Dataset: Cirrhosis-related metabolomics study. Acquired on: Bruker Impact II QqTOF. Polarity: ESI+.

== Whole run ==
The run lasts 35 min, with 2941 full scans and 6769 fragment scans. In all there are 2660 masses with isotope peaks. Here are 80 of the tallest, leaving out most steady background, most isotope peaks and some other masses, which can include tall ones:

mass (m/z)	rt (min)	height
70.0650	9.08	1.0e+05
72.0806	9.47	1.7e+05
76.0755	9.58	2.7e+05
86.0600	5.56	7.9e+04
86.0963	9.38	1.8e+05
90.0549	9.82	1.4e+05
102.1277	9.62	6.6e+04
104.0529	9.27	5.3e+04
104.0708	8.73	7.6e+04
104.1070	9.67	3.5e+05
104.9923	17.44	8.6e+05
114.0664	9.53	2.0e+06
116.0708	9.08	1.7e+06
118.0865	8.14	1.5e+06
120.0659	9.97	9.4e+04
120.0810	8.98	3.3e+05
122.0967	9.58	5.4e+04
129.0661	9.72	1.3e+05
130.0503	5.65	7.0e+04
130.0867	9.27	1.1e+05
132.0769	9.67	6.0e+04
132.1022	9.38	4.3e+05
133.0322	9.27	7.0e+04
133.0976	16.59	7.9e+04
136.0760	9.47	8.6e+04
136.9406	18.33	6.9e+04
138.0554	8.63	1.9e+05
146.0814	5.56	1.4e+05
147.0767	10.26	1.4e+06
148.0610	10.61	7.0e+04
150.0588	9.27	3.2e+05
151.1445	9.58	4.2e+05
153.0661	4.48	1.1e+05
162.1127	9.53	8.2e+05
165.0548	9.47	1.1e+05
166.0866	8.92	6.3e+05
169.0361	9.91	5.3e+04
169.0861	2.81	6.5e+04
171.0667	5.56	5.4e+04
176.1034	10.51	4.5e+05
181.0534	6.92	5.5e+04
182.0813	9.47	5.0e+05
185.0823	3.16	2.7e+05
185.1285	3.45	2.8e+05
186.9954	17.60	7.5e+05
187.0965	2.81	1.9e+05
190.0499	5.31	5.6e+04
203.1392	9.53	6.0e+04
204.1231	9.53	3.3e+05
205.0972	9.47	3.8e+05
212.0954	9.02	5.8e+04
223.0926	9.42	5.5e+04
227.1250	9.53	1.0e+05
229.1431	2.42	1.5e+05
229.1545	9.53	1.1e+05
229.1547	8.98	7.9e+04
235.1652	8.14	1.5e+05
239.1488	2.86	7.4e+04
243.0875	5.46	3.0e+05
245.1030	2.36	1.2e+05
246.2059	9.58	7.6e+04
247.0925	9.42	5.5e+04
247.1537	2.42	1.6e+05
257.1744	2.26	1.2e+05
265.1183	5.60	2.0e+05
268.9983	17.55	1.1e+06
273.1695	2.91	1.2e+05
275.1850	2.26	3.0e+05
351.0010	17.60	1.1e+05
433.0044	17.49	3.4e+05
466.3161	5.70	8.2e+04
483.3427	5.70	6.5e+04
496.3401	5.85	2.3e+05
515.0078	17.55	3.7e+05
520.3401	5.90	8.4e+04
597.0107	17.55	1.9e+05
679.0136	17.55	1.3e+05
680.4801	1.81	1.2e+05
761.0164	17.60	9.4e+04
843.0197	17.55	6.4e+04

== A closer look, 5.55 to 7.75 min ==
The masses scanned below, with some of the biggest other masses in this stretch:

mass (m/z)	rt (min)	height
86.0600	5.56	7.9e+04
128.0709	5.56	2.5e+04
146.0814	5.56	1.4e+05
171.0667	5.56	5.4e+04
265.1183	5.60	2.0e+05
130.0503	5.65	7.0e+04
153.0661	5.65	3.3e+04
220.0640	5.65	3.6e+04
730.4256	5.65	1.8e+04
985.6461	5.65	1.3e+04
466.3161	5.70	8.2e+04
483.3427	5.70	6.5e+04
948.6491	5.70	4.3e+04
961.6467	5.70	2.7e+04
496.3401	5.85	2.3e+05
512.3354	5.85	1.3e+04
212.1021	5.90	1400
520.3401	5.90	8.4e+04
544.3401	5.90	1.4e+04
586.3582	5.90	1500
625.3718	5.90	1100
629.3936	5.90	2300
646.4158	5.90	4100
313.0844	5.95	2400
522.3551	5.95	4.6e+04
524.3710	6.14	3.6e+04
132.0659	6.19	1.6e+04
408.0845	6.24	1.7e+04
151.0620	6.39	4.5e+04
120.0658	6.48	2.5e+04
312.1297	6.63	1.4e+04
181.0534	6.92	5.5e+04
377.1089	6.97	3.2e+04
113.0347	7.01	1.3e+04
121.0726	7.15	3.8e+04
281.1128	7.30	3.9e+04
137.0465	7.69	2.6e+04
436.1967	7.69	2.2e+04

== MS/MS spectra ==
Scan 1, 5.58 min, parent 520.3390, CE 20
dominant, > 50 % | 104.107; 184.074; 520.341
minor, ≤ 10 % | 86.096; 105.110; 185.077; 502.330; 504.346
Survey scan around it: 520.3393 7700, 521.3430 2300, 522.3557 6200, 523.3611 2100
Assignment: Level 3: LPC 18:2 | C26H50NO7P | [M+H]+.
Peak formulas, by exact mass:
  520.341: C26H51NO7P+ precursor
  184.074: C5H15NO4P+
  104.107: C5H14NO+

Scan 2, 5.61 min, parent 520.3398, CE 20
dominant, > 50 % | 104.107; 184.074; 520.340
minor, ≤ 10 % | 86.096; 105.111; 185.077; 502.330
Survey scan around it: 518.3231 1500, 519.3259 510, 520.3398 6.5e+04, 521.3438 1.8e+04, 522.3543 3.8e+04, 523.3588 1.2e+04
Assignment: lysophosphatidylcholine; LPC 18:2; C26H50NO7P; [M+H]+. The chain is known only by its carbons and double bonds.
Peak formulas, by exact mass:
  520.340: C26H51NO7P+ precursor
  502.330: C26H49NO6P+ (loss of H2O)
  184.074: C5H15NO4P+
  104.107: C5H14NO+

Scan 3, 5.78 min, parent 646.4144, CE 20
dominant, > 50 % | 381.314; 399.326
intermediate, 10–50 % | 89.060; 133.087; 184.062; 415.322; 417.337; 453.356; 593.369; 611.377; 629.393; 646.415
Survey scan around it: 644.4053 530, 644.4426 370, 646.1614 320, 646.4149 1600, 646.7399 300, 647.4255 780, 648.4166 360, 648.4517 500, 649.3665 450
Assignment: Ion formula probably C33H60NO11+. Confidence 0.66.
Peak formulas, by exact mass:
  646.415: C33H60NO11+ precursor
  629.393: C33H57O11+ (loss of NH3)
  611.377: C33H55O10+ (loss of H2O + NH3)
  593.369: C33H53O9+ (loss of 2 H2O + NH3)
  453.356: C27H49O5+ (loss of C6H11NO6)
  417.337: C27H45O3+
  184.062: C8H10NO4+
  133.087: C6H13O3+
  89.060: C4H9O2+

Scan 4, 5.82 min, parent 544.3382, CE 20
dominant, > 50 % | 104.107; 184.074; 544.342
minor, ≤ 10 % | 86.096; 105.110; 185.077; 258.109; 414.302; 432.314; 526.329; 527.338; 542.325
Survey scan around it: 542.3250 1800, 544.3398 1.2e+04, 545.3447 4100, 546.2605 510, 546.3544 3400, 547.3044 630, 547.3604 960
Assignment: Probably LPC 20:4, C28H50NO7P, as [M+H]+. Confidence 0.87.
Peak formulas, by exact mass:
  544.342: C28H51NO7P+ precursor
  526.329: C28H49NO6P+ (loss of H2O)
  184.074: C5H15NO4P+
  104.107: C5H14NO+
  86.096: C5H12N+

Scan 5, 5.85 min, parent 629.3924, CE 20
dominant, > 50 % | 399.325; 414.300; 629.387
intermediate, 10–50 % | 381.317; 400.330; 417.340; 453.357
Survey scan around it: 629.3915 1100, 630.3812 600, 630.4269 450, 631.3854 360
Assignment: Comes out with scan 3, whose fragments include this mass, so it may be a piece formed before the scan. From this scan alone: Ion formula probably C33H57O11+. Confidence 0.53.
Peak formulas, by exact mass:
  629.387: C33H57O11+ precursor
  453.357: C27H49O5+ (loss of C6H8O6)
  417.340: C27H45O3+
  399.325: C27H43O2+

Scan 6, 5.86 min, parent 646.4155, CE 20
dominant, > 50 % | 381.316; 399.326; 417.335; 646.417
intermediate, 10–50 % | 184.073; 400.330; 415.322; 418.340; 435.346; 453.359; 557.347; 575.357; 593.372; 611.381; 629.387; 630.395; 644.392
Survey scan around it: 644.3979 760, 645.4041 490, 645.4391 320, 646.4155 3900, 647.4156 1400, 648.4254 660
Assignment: Likely formula C33H56O11 ([M+NH4]+, ion C33H60NO11+). Confidence 0.82.
Peak formulas, by exact mass:
  646.417: C33H60NO11+ precursor
  629.387: C33H57O11+ (loss of NH3)
  611.381: C33H55O10+ (loss of H2O + NH3)
  593.372: C33H53O9+ (loss of 2 H2O + NH3)
  575.357: C33H51O8+
  557.347: C33H49O7+
  453.359: C27H49O5+ (loss of C6H11NO6)
  435.346: C27H47O4+
  417.335: C27H45O3+

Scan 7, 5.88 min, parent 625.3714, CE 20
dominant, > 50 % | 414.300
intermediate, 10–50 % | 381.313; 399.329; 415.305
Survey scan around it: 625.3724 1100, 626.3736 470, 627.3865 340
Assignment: Ion formula probably C32H53N2O10+. This ion alone may not settle the call. Confidence 0.70.
Peak formulas, by exact mass:
  414.300: C26H40NO3+
  399.329: C27H43O2+

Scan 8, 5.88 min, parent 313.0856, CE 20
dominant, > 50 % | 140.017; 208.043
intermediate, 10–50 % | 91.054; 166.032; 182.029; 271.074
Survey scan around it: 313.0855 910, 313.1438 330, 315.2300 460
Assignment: Likely Acetaminophen mercapturate, CC(=O)Nc1ccc(O)c(SCC(NC(C)=O)C(=O)O)c1 (C13H16N2O5S, [M+H]+). Confidence 0.72.
Peak formulas, by exact mass:
  271.074: C11H15N2O4S+ (loss of C2H2O)
  208.043: C10H10NO2S+ (loss of C3H7NO3)
  182.029: C8H8NO2S+ (loss of C5H9NO3)
  166.032: C8H8NOS+ (loss of C5H9NO4)
  140.017: C6H6NOS+ (loss of C7H11NO4)
  91.054: C7H7+
Structure candidates for C13H16N2O5S [M+H]+, most likely first:
  Acetaminophen mercapturate, CC(=O)Nc1ccc(O)c(SCC(NC(C)=O)C(=O)O)c1 72%
  none of these 28%

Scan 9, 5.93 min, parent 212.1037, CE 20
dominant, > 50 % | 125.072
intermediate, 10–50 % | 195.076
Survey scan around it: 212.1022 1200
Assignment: Likely formula C9H13N3O3 ([M+H]+, ion C9H14N3O3+). Confidence 0.74.
Peak formulas, by exact mass:
  195.076: C9H11N2O3+ (loss of NH3)
  125.072: C6H9N2O+ (loss of C3H5NO2)

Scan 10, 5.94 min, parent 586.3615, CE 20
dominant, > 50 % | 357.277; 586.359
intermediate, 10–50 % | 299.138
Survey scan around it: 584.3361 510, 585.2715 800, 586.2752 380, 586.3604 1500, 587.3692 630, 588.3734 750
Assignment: Ion formula probably C30H52NO10+. This scan alone may not settle the call. Confidence 0.73.
Peak formulas, by exact mass:
  586.359: C30H52NO10+ precursor
  357.277: C24H37O2+

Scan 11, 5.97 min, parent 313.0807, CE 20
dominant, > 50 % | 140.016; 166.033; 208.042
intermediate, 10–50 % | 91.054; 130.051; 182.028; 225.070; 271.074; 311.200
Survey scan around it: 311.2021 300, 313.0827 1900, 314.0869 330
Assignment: Likely Acetaminophen mercapturate, CC(=O)Nc1ccc(O)c(SCC(NC(C)=O)C(=O)O)c1 (C13H16N2O5S, [M+H]+). Confidence 0.73. Likely class: Carboxylic acids and derivatives.
Peak formulas, by exact mass:
  271.074: C11H15N2O4S+ (loss of C2H2O)
  225.070: C10H13N2O2S+ (loss of C3H4O3)
  182.028: C8H8NO2S+ (loss of C5H9NO3)
  166.033: C8H8NOS+ (loss of C5H9NO4)
  140.016: C6H6NOS+ (loss of C7H11NO4)
  130.051: C5H8NO3+ (loss of C8H9NO2S)
  91.054: C7H7+
Structure candidates for C13H16N2O5S [M+H]+, most likely first:
  Acetaminophen mercapturate, CC(=O)Nc1ccc(O)c(SCC(NC(C)=O)C(=O)O)c1 73%
  none of these 27%

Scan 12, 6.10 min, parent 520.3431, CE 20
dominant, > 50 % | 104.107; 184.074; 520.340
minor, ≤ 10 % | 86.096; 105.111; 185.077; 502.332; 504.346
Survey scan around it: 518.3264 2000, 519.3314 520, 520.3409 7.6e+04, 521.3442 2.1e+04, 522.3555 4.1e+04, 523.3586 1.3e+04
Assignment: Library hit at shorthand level: LPC 18:2 | C26H50NO7P | [M+H]+. The chain is known only by its carbons and double bonds.
Peak formulas, by exact mass:
  520.340: C26H51NO7P+ precursor
  502.332: C26H49NO6P+ (loss of H2O)
  184.074: C5H15NO4P+
  104.107: C5H14NO+
  86.096: C5H12N+

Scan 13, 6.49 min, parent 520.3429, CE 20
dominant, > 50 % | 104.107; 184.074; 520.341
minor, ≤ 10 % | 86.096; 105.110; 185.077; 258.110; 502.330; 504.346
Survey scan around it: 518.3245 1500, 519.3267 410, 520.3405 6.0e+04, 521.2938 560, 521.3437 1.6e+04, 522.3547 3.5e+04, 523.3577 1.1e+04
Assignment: [M+H]+ of LPC 18:2, C26H50NO7P (rule-based lipid annotation). Double-bond position and branching are not determined.
Peak formulas, by exact mass:
  520.341: C26H51NO7P+ precursor
  184.074: C5H15NO4P+
  104.107: C5H14NO+

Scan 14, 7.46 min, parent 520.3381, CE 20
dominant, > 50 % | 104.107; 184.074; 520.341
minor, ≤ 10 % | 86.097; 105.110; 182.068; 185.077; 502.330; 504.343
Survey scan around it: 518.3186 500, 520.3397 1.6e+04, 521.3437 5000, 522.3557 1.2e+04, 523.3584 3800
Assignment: [M+H]+ of LPC 18:2, C26H50NO7P (rule-based lipid annotation).
Peak formulas, by exact mass:
  520.341: C26H51NO7P+ precursor
  502.330: C26H49NO6P+ (loss of H2O)
  104.107: C5H14NO+
  86.097: C5H12N+

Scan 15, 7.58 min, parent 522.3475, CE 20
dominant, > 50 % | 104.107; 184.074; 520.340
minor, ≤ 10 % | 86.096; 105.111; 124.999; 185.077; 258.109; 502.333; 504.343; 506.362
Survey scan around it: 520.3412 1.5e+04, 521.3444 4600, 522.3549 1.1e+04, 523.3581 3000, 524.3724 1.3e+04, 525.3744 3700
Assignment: Ion formula probably C26H51NO7P+. The selected precursor is its M+2 isotope peak. Confidence 0.58.

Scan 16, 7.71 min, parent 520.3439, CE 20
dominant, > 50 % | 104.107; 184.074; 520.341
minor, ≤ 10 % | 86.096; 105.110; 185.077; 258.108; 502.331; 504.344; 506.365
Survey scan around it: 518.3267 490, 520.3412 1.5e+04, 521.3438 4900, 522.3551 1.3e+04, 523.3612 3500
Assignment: C26H50NO7P, seen as [M+H]+: LPC 18:2.
Peak formulas, by exact mass:
  520.341: C26H51NO7P+ precursor
  502.331: C26H49NO6P+ (loss of H2O)
  184.074: C5H15NO4P+
  104.107: C5H14NO+
  86.096: C5H12N+

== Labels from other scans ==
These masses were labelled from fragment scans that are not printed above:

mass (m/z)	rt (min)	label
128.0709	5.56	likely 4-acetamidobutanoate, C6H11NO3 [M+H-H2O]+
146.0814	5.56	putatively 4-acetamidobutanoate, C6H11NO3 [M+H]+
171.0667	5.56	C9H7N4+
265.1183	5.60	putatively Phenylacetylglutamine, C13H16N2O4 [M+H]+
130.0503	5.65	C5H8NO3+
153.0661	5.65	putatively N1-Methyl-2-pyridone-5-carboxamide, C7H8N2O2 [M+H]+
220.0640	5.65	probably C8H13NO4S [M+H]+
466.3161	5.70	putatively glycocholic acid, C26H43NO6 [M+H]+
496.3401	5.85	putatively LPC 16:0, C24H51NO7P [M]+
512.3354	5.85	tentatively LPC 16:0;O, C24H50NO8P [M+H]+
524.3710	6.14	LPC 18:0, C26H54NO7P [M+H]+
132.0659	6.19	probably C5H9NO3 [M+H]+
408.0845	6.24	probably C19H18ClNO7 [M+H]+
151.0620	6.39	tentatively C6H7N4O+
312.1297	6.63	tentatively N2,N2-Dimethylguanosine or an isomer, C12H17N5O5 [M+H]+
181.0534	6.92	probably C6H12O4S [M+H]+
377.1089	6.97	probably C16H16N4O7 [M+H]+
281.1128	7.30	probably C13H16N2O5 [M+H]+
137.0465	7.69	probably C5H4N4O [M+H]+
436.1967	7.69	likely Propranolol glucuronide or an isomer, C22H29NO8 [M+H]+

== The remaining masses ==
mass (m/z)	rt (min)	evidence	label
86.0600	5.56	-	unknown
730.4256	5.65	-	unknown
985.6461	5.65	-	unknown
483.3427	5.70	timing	probably [M+NH4]+ of the molecule that gives 466.3161 (putatively glycocholic acid)
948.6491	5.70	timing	probably [2M+NH4]+ of the molecule that gives 466.3161 (putatively glycocholic acid)
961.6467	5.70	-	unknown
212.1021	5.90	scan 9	probably C9H13N3O3 [M+H]+
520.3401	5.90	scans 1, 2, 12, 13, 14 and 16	LPC 18:2, C26H50NO7P [M+H]+
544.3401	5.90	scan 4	likely LPC 20:4, C28H50NO7P [M+H]+
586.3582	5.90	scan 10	tentatively C30H52NO10+
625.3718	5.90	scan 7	tentatively C32H53N2O10+
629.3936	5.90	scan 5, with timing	probably [M+H]+ of the molecule that gives 646.4158 (C33H56O11)
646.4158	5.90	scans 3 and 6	probably C33H56O11 [M+NH4]+
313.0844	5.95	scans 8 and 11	likely Acetaminophen mercapturate, C13H16N2O5S [M+H]+
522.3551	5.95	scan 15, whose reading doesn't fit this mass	unknown
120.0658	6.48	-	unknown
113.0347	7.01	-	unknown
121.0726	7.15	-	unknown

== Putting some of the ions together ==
- At 5.70 min, 3 masses probably come from one molecule, putatively glycocholic acid (C26H43NO6): 466.3161 [M+H]+, 483.3427 [M+NH4]+ and 948.6491 [2M+NH4]+.
- At 5.90 min, 2 masses probably come from one molecule, C33H56O11: 646.4158 [M+NH4]+ and 629.3936 [M+H]+.